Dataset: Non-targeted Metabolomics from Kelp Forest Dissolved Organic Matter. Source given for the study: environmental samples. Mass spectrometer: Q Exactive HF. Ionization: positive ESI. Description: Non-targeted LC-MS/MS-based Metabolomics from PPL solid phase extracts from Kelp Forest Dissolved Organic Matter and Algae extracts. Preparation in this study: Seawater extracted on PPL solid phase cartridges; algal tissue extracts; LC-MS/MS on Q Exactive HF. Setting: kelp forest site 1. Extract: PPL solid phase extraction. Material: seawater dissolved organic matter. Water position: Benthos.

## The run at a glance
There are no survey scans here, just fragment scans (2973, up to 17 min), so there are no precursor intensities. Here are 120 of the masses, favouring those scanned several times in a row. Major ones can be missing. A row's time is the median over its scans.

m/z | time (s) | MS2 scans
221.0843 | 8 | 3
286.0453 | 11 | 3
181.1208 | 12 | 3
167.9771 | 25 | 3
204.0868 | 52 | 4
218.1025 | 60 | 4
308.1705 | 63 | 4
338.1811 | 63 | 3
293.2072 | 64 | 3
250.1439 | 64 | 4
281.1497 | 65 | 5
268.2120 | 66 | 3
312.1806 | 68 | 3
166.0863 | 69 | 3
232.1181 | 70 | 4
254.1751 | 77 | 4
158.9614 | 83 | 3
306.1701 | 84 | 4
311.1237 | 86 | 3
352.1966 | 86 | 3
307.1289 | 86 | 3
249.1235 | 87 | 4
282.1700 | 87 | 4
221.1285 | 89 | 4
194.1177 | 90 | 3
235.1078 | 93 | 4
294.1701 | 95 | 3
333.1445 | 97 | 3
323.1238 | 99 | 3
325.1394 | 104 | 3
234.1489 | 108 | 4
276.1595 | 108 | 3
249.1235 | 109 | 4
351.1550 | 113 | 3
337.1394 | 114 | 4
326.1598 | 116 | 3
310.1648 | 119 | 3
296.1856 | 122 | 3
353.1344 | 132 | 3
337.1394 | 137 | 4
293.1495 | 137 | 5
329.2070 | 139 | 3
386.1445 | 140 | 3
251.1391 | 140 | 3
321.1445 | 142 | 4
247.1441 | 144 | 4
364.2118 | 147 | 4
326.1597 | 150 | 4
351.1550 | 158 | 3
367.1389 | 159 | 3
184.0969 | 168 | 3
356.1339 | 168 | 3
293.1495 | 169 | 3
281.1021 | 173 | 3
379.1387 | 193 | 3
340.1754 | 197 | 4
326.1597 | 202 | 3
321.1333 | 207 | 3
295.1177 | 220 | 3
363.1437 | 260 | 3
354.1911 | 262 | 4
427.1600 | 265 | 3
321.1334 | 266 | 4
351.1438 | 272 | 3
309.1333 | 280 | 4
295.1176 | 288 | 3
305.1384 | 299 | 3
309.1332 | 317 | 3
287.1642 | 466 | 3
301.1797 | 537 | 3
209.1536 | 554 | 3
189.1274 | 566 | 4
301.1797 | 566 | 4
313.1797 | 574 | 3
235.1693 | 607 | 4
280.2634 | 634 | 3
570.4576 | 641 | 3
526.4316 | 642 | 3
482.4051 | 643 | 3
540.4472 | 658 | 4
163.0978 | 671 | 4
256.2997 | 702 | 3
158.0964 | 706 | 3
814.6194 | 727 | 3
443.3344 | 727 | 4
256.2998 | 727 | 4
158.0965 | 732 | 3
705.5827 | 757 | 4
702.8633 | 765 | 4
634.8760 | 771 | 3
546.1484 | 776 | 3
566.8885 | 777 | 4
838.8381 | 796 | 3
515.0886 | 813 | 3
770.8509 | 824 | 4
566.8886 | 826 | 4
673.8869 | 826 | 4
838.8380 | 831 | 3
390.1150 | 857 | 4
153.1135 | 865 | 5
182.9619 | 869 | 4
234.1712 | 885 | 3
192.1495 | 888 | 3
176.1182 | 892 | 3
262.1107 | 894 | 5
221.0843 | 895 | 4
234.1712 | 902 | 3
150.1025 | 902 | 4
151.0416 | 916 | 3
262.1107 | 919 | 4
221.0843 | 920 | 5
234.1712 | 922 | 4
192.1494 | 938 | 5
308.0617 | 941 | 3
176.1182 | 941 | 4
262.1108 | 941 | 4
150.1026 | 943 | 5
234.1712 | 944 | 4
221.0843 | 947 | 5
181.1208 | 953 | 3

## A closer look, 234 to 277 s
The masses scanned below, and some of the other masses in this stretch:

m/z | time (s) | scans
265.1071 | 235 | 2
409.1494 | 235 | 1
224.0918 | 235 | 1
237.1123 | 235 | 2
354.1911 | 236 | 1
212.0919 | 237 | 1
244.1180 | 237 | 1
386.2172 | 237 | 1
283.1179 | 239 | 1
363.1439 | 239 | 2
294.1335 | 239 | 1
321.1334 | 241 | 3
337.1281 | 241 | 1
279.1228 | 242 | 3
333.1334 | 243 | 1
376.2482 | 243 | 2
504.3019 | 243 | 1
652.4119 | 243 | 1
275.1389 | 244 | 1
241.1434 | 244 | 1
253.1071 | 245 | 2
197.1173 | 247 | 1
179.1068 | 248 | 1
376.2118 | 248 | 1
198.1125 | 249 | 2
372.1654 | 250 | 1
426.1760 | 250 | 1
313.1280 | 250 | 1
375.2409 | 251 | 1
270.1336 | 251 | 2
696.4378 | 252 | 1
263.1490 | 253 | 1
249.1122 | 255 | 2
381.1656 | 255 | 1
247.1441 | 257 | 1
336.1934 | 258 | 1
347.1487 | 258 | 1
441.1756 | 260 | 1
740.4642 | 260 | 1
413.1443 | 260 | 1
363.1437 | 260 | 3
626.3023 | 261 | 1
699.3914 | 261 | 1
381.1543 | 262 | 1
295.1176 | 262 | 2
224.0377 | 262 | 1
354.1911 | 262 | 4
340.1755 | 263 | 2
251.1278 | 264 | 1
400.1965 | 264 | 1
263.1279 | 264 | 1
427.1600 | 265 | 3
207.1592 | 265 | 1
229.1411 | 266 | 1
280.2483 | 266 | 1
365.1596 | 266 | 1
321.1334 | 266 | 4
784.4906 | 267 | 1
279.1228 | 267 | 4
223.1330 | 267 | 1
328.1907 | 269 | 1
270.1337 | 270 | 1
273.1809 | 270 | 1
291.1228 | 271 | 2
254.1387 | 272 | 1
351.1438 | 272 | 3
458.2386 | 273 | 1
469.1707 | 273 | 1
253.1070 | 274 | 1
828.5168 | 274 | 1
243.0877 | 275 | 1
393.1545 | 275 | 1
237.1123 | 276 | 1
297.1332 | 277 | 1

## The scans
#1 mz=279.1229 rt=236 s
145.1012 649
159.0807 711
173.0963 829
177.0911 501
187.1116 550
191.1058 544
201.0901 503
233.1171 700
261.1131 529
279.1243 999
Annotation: Ion formula C15H19O5+; adduct and structure open. Confidence 1.00.
Peak assignments: 145.1012 = C11H13+ | 159.0807 = C11H11O+ | 173.0963 = C12H13O+ | 177.0911 = C11H13O2+ | 187.1116 = C13H15O+ | 233.1171 = C14H17O3+ | 261.1131 = C15H17O4+ | 279.1243 = precursor

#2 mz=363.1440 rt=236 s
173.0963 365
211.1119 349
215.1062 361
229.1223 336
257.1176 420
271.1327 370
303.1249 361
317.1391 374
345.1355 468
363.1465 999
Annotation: Likely formula C19H22O7 ([M+H]+, ion C19H23O7+). Confidence 0.89.
Chance of each structure for C19H22O7 [M+H]+: Nagilactone C, CC(C)c1oc(=O)cc2c1C(O)C1OC(=O)C3(C)C(O)C4OC4C2(C)C13 12% | something else 88%
Peak assignments: 173.0963 = C12H13O+ | 211.1119 = C15H15O+ | 229.1223 = C15H17O2+ | 257.1176 = C16H17O3+ | 271.1327 = C17H19O3+ | 317.1391 = C18H21O5+ | 363.1465 = precursor

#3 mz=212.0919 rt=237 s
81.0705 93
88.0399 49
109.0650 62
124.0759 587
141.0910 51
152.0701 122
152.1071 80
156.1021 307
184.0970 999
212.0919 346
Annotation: Ion formula C10H14NO4+; adduct and structure open. Confidence 0.99.
Peak assignments: 81.0705 = C6H9+ | 88.0399 = C3H6NO2+ | 109.0650 = C7H9O+ | 124.0759 = C7H10NO+ | 141.0910 = C8H13O2+ | 152.0701 = C8H10NO2+ | 156.1021 = C8H14NO2+ | 184.0970 = C9H14NO3+ | 212.0919 = precursor

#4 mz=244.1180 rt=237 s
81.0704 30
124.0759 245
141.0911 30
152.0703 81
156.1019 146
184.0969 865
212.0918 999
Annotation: Ion formula C11H18NO5+; adduct and structure open. Confidence 1.00. Likely class: Carboxylic acids and derivatives.
Peak assignments: 124.0759 = C7H10NO+ | 152.0703 = C8H10NO2+ | 156.1019 = C8H14NO2+ | 184.0969 = C9H14NO3+ | 212.0918 = C10H14NO4+

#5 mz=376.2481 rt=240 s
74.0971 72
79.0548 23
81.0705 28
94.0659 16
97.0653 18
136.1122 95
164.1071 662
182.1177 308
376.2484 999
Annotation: Ion formula C22H34NO4+; adduct and structure open. Confidence 0.99.
Peak assignments: 74.0971 = C4H12N+ | 81.0705 = C6H9+ | 136.1122 = C9H14N+ | 164.1071 = C10H14NO+ | 182.1177 = C10H16NO2+ | 376.2484 = precursor

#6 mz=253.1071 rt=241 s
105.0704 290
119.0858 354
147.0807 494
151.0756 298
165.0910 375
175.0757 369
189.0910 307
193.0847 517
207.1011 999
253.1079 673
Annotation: Ion formula C13H17O5+; adduct and structure open. Confidence 1.00.
Peak assignments: 105.0704 = C8H9+ | 119.0858 = C9H11+ | 147.0807 = C10H11O+ | 151.0756 = C9H11O2+ | 165.0910 = C10H13O2+ | 175.0757 = C11H11O2+ | 189.0910 = C12H13O2+ | 253.1079 = precursor

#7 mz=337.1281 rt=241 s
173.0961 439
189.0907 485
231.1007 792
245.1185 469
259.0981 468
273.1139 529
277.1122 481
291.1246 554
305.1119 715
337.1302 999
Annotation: Likely formula C17H20O7 ([M+H]+, ion C17H21O7+). Confidence 0.81.
Peak assignments: 173.0961 = C12H13O+ | 189.0907 = C12H13O2+ | 245.1185 = C15H17O3+ | 259.0981 = C15H15O4+ | 337.1302 = precursor

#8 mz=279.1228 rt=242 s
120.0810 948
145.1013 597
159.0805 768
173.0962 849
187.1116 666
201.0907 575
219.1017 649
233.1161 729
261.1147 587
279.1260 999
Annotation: Losses from the precursor: C2H4O2 to 219.1017. Small ions: 173.0962 C12H13O+, 159.0805 C11H11O+, 145.1013 C11H13+, 120.0810 C8H10N+. Often a marker: 120.0810 (phenylalanine immonium); isomers are possible.

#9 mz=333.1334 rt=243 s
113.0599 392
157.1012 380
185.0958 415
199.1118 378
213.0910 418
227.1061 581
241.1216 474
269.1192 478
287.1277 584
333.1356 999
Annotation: Likely formula C18H20O6 ([M+H]+, ion C18H21O6+). Confidence 0.78.
Peak assignments: 113.0599 = C6H9O2+ | 157.1012 = C12H13+ | 185.0958 = C13H13O+ | 199.1118 = C14H15O+ | 213.0910 = C14H13O2+ | 287.1277 = C17H19O4+ | 333.1356 = precursor

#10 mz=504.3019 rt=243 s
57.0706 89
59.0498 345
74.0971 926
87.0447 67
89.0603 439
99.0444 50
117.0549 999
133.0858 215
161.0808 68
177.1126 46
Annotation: Ion formula C21H46NO12+; adduct and structure open. Confidence 0.98. Likely class: Carboxylic acids and derivatives.
Peak assignments: 57.0706 = C4H9+ | 59.0498 = C3H7O+ | 87.0447 = C4H7O2+ | 89.0603 = C4H9O2+ | 99.0444 = C5H7O2+ | 117.0549 = C5H9O3+ | 133.0858 = C6H13O3+ | 161.0808 = C7H13O4+ | 177.1126 = C8H17O4+

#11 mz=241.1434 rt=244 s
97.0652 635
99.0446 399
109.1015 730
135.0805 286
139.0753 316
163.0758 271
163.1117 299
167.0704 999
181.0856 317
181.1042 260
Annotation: Likely formula C13H20O4 ([M+H]+, ion C13H21O4+). Confidence 0.94.
Peak assignments: 97.0652 = C6H9O+ | 99.0446 = C5H7O2+ | 109.1015 = C8H13+ | 135.0805 = C9H11O+ | 139.0753 = C8H11O2+ | 163.0758 = C10H11O2+ | 163.1117 = C11H15O+ | 167.0704 = C9H11O3+ | 181.0856 = C10H13O3+

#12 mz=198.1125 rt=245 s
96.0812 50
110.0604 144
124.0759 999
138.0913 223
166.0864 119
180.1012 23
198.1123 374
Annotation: Likely formula C10H15NO3 ([M+H]+, ion C10H16NO3+). Confidence 0.73.
Peak assignments: 96.0812 = C6H10N+ | 110.0604 = C6H8NO+ | 124.0759 = C7H10NO+ | 138.0913 = C8H12NO+ | 166.0864 = C9H12NO2+ | 198.1123 = precursor

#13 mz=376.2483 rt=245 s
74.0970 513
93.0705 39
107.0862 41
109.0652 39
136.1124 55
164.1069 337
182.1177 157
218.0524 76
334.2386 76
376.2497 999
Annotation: Ion formula C22H34NO4+; adduct and structure open. Confidence 0.99.
Peak assignments: 74.0970 = C4H12N+ | 93.0705 = C7H9+ | 107.0862 = C8H11+ | 109.0652 = C7H9O+ | 136.1124 = C9H14N+ | 164.1069 = C10H14NO+ | 182.1177 = C10H16NO2+ | 334.2386 = C20H32NO3+ | 376.2497 = precursor

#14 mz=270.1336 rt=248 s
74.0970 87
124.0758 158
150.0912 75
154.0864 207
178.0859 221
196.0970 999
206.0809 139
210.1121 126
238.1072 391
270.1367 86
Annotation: Ion formula C13H20NO5+; adduct and structure open. Confidence 1.00.
Peak assignments: 74.0970 = C4H12N+ | 124.0758 = C7H10NO+ | 150.0912 = C9H12NO+ | 154.0864 = C8H12NO2+ | 178.0859 = C10H12NO2+ | 196.0970 = C10H14NO3+ | 206.0809 = C11H12NO3+ | 210.1121 = C11H16NO3+ | 238.1072 = C12H16NO4+ | 270.1367 = precursor

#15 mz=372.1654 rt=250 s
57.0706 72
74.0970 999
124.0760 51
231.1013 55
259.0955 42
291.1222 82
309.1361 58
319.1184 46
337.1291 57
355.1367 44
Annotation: Ion formula C17H26NO8+; adduct and structure open. Confidence 0.95.
Peak assignments: 57.0706 = C4H9+ | 231.1013 = C14H15O3+ | 319.1184 = C17H19O6+ | 337.1291 = C17H21O7+

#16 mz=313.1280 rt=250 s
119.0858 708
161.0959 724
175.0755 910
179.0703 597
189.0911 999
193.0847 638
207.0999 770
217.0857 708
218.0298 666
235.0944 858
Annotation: Likely formula C15H20O7 ([M+H]+, ion C15H21O7+). Confidence 0.93.
Peak assignments: 119.0858 = C9H11+ | 161.0959 = C11H13O+ | 175.0755 = C11H11O2+ | 179.0703 = C10H11O3+ | 189.0911 = C12H13O2+ | 217.0857 = C13H13O3+

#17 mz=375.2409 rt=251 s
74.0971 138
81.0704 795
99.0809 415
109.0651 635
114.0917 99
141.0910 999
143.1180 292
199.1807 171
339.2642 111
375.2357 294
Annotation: Formula candidates: C19H36ClN2O3+ 0.09. Losses from the precursor: HCl to 339.2642. Small ions: 143.1180 C7H15N2O+, 141.0910 C8H13O2+, 114.0917 C6H12NO+, 109.0651 C7H9O+, 99.0809 C6H11O+, 81.0704 C6H9+.

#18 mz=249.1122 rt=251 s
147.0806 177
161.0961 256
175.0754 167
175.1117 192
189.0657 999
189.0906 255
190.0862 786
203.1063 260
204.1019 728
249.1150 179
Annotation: Ion formula C14H17O4+; adduct and structure open.

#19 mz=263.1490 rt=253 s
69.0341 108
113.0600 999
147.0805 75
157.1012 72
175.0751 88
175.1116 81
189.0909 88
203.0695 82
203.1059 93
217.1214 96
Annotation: Likely formula C12H22O6 ([M+H]+, ion C12H23O6+). Confidence 0.99.
Chance of each structure for C12H22O6 [M+H]+: C=C(C)C(=O)OCCOCCOCCOCCO 5% | CC=CC(=O)OCCOCCOCCOCCO 4% | O=C(OCCOCCOCCOCCO)C1CC1 (in silico) 3% | something else 88%
Peak assignments: 69.0341 = C4H5O+ | 113.0600 = C6H9O2+ | 147.0805 = C10H11O+ | 175.0751 = C11H11O2+

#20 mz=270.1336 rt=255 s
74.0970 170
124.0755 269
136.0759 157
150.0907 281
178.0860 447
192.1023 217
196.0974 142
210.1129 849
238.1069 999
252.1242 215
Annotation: Ion formula C13H20NO5+; adduct and structure open. Confidence 1.00.
Peak assignments: 74.0970 = C4H12N+ | 124.0755 = C7H10NO+ | 136.0759 = C8H10NO+ | 178.0860 = C10H12NO2+ | 192.1023 = C11H14NO2+ | 196.0974 = C10H14NO3+ | 210.1129 = C11H16NO3+ | 252.1242 = C13H18NO4+

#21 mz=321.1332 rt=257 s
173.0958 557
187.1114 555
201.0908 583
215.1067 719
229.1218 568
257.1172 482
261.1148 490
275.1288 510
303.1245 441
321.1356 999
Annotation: Likely formula C17H20O6 ([M+H]+, ion C17H21O6+). Confidence 0.90.
Peak assignments: 173.0958 = C12H13O+ | 187.1114 = C13H15O+ | 201.0908 = C13H13O2+ | 215.1067 = C14H15O2+ | 257.1172 = C16H17O3+ | 275.1288 = C16H19O4+ | 321.1356 = precursor

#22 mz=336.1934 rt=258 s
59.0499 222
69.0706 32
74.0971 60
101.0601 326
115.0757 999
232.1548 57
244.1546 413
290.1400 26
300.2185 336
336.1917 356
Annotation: Losses from the precursor: HCl to 300.2185. Small ions: 115.0757 C6H11O2+, 101.0601 C5H9O2+, 74.0971 C4H12N+.

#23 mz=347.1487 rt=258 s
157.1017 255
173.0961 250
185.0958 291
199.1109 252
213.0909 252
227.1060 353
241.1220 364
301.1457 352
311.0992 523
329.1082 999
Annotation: Likely formula C19H22O6 ([M+H]+, ion C19H23O6+). Confidence 0.82.
Peak assignments: 157.1017 = C12H13+ | 173.0961 = C12H13O+ | 185.0958 = C13H13O+ | 213.0909 = C14H13O2+ | 241.1220 = C16H17O2+

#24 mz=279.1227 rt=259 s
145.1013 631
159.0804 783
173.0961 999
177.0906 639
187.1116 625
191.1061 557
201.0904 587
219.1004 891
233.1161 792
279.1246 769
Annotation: Ion formula C15H19O5+; adduct and structure open. Confidence 1.00.
Peak assignments: 145.1013 = C11H13+ | 159.0804 = C11H11O+ | 173.0961 = C12H13O+ | 177.0906 = C11H13O2+ | 187.1116 = C13H15O+ | 279.1246 = precursor

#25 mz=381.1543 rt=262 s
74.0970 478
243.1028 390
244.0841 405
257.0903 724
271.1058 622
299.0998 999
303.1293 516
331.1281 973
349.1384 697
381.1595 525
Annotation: Small ions: 74.0970 C4H12N+.

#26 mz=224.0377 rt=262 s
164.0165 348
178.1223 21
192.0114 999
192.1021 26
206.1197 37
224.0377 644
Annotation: Likely formula C10H9NO3S ([M+H]+, ion C10H10NO3S+). Confidence 0.85.
Peak assignments: 164.0165 = C8H6NOS+ | 192.0114 = C9H6NO2S+ | 224.0377 = precursor

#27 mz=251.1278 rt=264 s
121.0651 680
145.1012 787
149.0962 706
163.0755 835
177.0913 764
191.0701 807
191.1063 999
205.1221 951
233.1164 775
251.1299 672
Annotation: Likely formula C14H18O4 ([M+H]+, ion C14H19O4+). Confidence 0.87.
Peak assignments: 121.0651 = C8H9O+ | 145.1012 = C11H13+ | 149.0962 = C10H13O+ | 163.0755 = C10H11O2+ | 177.0913 = C11H13O2+ | 191.0701 = C11H11O3+ | 191.1063 = C12H15O2+ | 205.1221 = C13H17O2+ | 251.1299 = precursor

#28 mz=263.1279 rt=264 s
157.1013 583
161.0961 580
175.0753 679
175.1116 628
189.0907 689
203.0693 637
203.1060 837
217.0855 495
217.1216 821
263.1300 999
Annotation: Ion formula C15H19O4+; adduct and structure open. Confidence 1.00.
Peak assignments: 157.1013 = C12H13+ | 161.0961 = C11H13O+ | 175.0753 = C11H11O2+ | 175.1116 = C12H15O+ | 189.0907 = C12H13O2+ | 263.1300 = precursor

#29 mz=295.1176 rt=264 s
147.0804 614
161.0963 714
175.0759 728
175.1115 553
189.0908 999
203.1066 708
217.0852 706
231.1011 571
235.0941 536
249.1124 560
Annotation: Likely formula C15H18O6 ([M+H]+, ion C15H19O6+). Confidence 0.84.
Peak assignments: 147.0804 = C10H11O+ | 161.0963 = C11H13O+ | 175.0759 = C11H11O2+ | 175.1115 = C12H15O+ | 189.0908 = C12H13O2+ | 203.1066 = C13H15O2+ | 249.1124 = C14H17O4+

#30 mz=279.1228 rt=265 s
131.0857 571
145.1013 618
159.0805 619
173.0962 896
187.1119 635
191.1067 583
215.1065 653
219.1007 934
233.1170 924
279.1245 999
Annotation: Ion formula C15H19O5+; adduct and structure open. Confidence 1.00.
Peak assignments: 131.0857 = C10H11+ | 145.1013 = C11H13+ | 159.0805 = C11H11O+ | 173.0962 = C12H13O+ | 187.1119 = C13H15O+ | 191.1067 = C12H15O2+ | 215.1065 = C14H15O2+ | 233.1170 = C14H17O3+ | 279.1245 = precursor

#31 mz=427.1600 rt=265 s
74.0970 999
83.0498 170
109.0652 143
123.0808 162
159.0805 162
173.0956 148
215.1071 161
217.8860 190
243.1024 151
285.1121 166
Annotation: Small ions: 159.0805 C11H11O+, 123.0808 C8H11O+, 109.0652 C7H9O+, 83.0498 C5H7O+, 74.0970 C4H12N+.

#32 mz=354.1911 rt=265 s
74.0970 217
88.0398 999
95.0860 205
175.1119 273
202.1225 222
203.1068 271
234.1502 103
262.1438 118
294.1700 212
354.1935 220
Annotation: Likely formula C18H27NO6 ([M+H]+, ion C18H28NO6+). Confidence 0.94.
Chance of each structure for C18H27NO6 [M+H]+: COC(=O)CC1C(C(C)=CC=CC(C)C(=O)OC)CNC1C(=O)OC (in silico) 14% | something else 86%
Peak assignments: 74.0970 = C4H12N+ | 88.0398 = C3H6NO2+ | 95.0860 = C7H11+ | 175.1119 = C12H15O+ | 202.1225 = C13H16NO+ | 203.1068 = C13H15O2+ | 234.1502 = C14H20NO2+ | 262.1438 = C15H20NO3+ | 294.1700 = C16H24NO4+ | 354.1935 = precursor

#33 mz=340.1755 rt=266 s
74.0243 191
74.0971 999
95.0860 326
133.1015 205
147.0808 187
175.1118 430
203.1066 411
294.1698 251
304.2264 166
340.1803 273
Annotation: Likely formula C17H25NO6 ([M+H]+, ion C17H26NO6+). Confidence 0.77. Likely class: Carboxylic acids and derivatives.
Peak assignments: 74.0243 = C2H4NO2+ | 74.0971 = C4H12N+ | 95.0860 = C7H11+ | 133.1015 = C10H13+ | 147.0808 = C10H11O+ | 175.1118 = C12H15O+ | 203.1066 = C13H15O2+ | 294.1698 = C16H24NO4+ | 340.1803 = precursor

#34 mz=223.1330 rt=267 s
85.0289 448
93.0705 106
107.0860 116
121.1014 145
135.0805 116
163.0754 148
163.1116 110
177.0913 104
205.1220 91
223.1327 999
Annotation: Ion formula C13H19O3+; adduct and structure open. Confidence 1.00.
Peak assignments: 85.0289 = C4H5O2+ | 93.0705 = C7H9+ | 107.0860 = C8H11+ | 121.1014 = C9H13+ | 135.0805 = C9H11O+ | 163.0754 = C10H11O2+ | 163.1116 = C11H15O+ | 177.0913 = C11H13O2+ | 205.1220 = C13H17O2+ | 223.1327 = precursor

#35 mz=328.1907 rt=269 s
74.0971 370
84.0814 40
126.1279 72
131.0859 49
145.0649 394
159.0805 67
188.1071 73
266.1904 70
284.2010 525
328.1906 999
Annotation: Ion formula C20H26NO3+; adduct and structure open. Confidence 0.99.
Peak assignments: 74.0971 = C4H12N+ | 84.0814 = C5H10N+ | 126.1279 = C8H16N+ | 131.0859 = C10H11+ | 145.0649 = C10H9O+ | 159.0805 = C11H11O+ | 188.1071 = C12H14NO+ | 266.1904 = C19H24N+ | 284.2010 = C19H26NO+ | 328.1906 = precursor

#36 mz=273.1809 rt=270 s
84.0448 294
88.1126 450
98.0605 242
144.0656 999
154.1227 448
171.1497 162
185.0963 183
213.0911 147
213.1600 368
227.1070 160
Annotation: Likely formula C13H24N2O4 ([M+H]+, ion C13H25N2O4+). Confidence 0.92.
Peak assignments: 84.0448 = C4H6NO+ | 88.1126 = C5H14N+ | 98.0605 = C5H8NO+ | 144.0656 = C6H10NO3+ | 154.1227 = C9H16NO+ | 171.1497 = C9H19N2O+ | 213.1600 = C11H21N2O2+

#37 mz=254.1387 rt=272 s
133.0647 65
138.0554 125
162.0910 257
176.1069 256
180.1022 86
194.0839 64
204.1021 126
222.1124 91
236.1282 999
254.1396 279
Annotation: Likely formula C13H19NO4 ([M+H]+, ion C13H20NO4+). Confidence 0.96.
Peak assignments: 133.0647 = C9H9O+ | 138.0554 = C7H8NO2+ | 162.0910 = C10H12NO+ | 176.1069 = C11H14NO+ | 180.1022 = C10H14NO2+ | 204.1021 = C12H14NO2+ | 222.1124 = C12H16NO3+ | 236.1282 = C13H18NO3+ | 254.1396 = precursor

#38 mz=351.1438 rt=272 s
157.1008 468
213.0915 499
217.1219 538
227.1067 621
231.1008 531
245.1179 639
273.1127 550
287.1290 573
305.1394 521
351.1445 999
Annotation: Likely formula C18H22O7 ([M+H]+, ion C18H23O7+). Confidence 0.86.
Peak assignments: 157.1008 = C12H13+ | 213.0915 = C14H13O2+ | 217.1219 = C14H17O2+ | 227.1067 = C15H15O2+ | 245.1179 = C15H17O3+ | 273.1127 = C16H17O4+ | 287.1290 = C17H19O4+ | 305.1394 = C17H21O5+ | 351.1445 = precursor

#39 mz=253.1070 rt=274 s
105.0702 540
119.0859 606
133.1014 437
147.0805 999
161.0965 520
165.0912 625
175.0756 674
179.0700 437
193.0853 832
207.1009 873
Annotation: Ion formula C13H17O5+; adduct and structure open. Confidence 1.00.
Peak assignments: 105.0702 = C8H9+ | 119.0859 = C9H11+ | 133.1014 = C10H13+ | 147.0805 = C10H11O+ | 161.0965 = C11H13O+ | 165.0912 = C10H13O2+ | 175.0756 = C11H11O2+ | 179.0700 = C10H11O3+

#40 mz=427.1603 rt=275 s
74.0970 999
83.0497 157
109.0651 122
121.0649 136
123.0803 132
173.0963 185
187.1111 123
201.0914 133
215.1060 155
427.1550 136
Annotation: Ion formula probably C20H27O10+. This scan alone may not settle the call. Confidence 0.79.
Peak assignments: 83.0497 = C5H7O+ | 109.0651 = C7H9O+ | 121.0649 = C8H9O+ | 123.0803 = C8H11O+ | 173.0963 = C12H13O+ | 201.0914 = C13H13O2+

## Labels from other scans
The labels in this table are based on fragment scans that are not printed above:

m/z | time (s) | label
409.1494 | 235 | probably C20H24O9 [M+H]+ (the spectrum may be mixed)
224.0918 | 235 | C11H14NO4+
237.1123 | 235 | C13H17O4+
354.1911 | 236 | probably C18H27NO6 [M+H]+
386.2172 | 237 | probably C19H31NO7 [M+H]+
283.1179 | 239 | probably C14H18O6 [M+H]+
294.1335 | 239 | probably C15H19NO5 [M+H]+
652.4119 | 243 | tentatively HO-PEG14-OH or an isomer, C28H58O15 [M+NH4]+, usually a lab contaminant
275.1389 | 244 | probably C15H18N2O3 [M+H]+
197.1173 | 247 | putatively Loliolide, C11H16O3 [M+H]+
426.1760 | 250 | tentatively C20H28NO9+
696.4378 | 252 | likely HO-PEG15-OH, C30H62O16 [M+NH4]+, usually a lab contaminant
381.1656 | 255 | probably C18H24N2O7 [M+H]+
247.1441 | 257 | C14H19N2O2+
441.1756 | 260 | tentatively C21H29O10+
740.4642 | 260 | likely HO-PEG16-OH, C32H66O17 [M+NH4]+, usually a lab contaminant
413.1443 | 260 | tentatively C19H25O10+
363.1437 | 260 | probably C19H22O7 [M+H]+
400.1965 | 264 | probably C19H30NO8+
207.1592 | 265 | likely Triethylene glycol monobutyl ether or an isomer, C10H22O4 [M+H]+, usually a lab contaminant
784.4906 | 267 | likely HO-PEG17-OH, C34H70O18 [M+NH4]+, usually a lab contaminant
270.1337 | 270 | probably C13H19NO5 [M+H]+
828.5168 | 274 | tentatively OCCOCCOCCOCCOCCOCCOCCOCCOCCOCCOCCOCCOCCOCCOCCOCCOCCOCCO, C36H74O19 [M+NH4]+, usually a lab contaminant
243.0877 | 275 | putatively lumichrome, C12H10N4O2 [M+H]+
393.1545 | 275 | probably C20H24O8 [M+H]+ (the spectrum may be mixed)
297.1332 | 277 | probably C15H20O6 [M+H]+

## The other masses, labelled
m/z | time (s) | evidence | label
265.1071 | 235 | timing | probably [M+H-H2O]+ of the molecule that gives 283.1179 (C14H18O6)
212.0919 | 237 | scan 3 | C10H14NO4+
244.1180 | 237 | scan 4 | C11H18NO5+
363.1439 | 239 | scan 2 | probably C19H22O7 [M+H]+
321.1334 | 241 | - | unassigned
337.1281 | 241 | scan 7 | probably C17H20O7 [M+H]+
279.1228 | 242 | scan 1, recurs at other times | C15H19O5+ (perhaps background, or a peak's tail)
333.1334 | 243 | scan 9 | probably C18H20O6 [M+H]+
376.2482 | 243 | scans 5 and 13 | C22H34NO4+
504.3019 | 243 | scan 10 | C21H46NO12+
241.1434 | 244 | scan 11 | probably C13H20O4 [M+H]+
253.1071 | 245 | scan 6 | C13H17O5+
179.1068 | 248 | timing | probably [M+H-H2O]+ of the molecule that gives 197.1173 (putatively Loliolide)
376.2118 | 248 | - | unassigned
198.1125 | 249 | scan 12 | probably C10H15NO3 [M+H]+
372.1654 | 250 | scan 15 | C17H26NO8+
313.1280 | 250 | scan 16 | probably C15H20O7 [M+H]+
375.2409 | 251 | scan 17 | unassigned
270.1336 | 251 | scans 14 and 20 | C13H20NO5+
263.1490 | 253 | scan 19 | probably C12H22O6 [M+H]+
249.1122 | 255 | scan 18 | probably C14H17O4+
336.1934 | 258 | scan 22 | unassigned
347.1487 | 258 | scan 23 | probably C19H22O6 [M+H]+
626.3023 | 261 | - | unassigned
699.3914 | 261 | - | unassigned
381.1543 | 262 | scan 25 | unassigned
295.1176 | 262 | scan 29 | probably C15H18O6 [M+H]+
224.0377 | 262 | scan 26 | probably C10H9NO3S [M+H]+
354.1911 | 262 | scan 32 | probably C18H27NO6 [M+H]+
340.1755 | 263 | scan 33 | probably C17H25NO6 [M+H]+
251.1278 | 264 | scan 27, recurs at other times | probably C14H18O4 [M+H]+ (perhaps background, or a peak's tail)
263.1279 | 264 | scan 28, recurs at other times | C15H19O4+ (perhaps background, or a peak's tail)
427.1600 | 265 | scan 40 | tentatively C20H27O10+
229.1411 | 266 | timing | probably [M+Na]+ of the molecule that gives 207.1592 (likely Triethylene glycol monobutyl ether or an isomer), usually a lab contaminant
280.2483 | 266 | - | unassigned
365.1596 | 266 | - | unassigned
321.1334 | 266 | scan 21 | probably C17H20O6 [M+H]+
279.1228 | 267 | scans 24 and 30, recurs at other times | C15H19O5+ (perhaps background, or a peak's tail)
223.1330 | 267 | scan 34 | C13H19O3+
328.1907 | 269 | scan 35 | C20H26NO3+
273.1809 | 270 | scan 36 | probably C13H24N2O4 [M+H]+
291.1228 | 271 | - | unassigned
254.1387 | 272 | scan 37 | probably C13H19NO4 [M+H]+
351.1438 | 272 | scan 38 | probably C18H22O7 [M+H]+
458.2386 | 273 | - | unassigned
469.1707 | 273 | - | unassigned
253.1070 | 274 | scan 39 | C13H17O5+
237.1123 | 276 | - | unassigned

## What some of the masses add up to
- At 239 s, 2 masses probably come from one molecule, C14H18O6: 283.1179 [M+H]+ and 265.1071 [M+H-H2O]+.
- At 247 s, 2 masses probably come from one molecule, putatively Loliolide (C11H16O3): 197.1173 [M+H]+ and 179.1068 [M+H-H2O]+.
- At 265 s, 2 masses probably come from one molecule, likely Triethylene glycol monobutyl ether or an isomer (C10H22O4), usually a lab contaminant: 207.1592 [M+H]+ and 229.1411 [M+Na]+.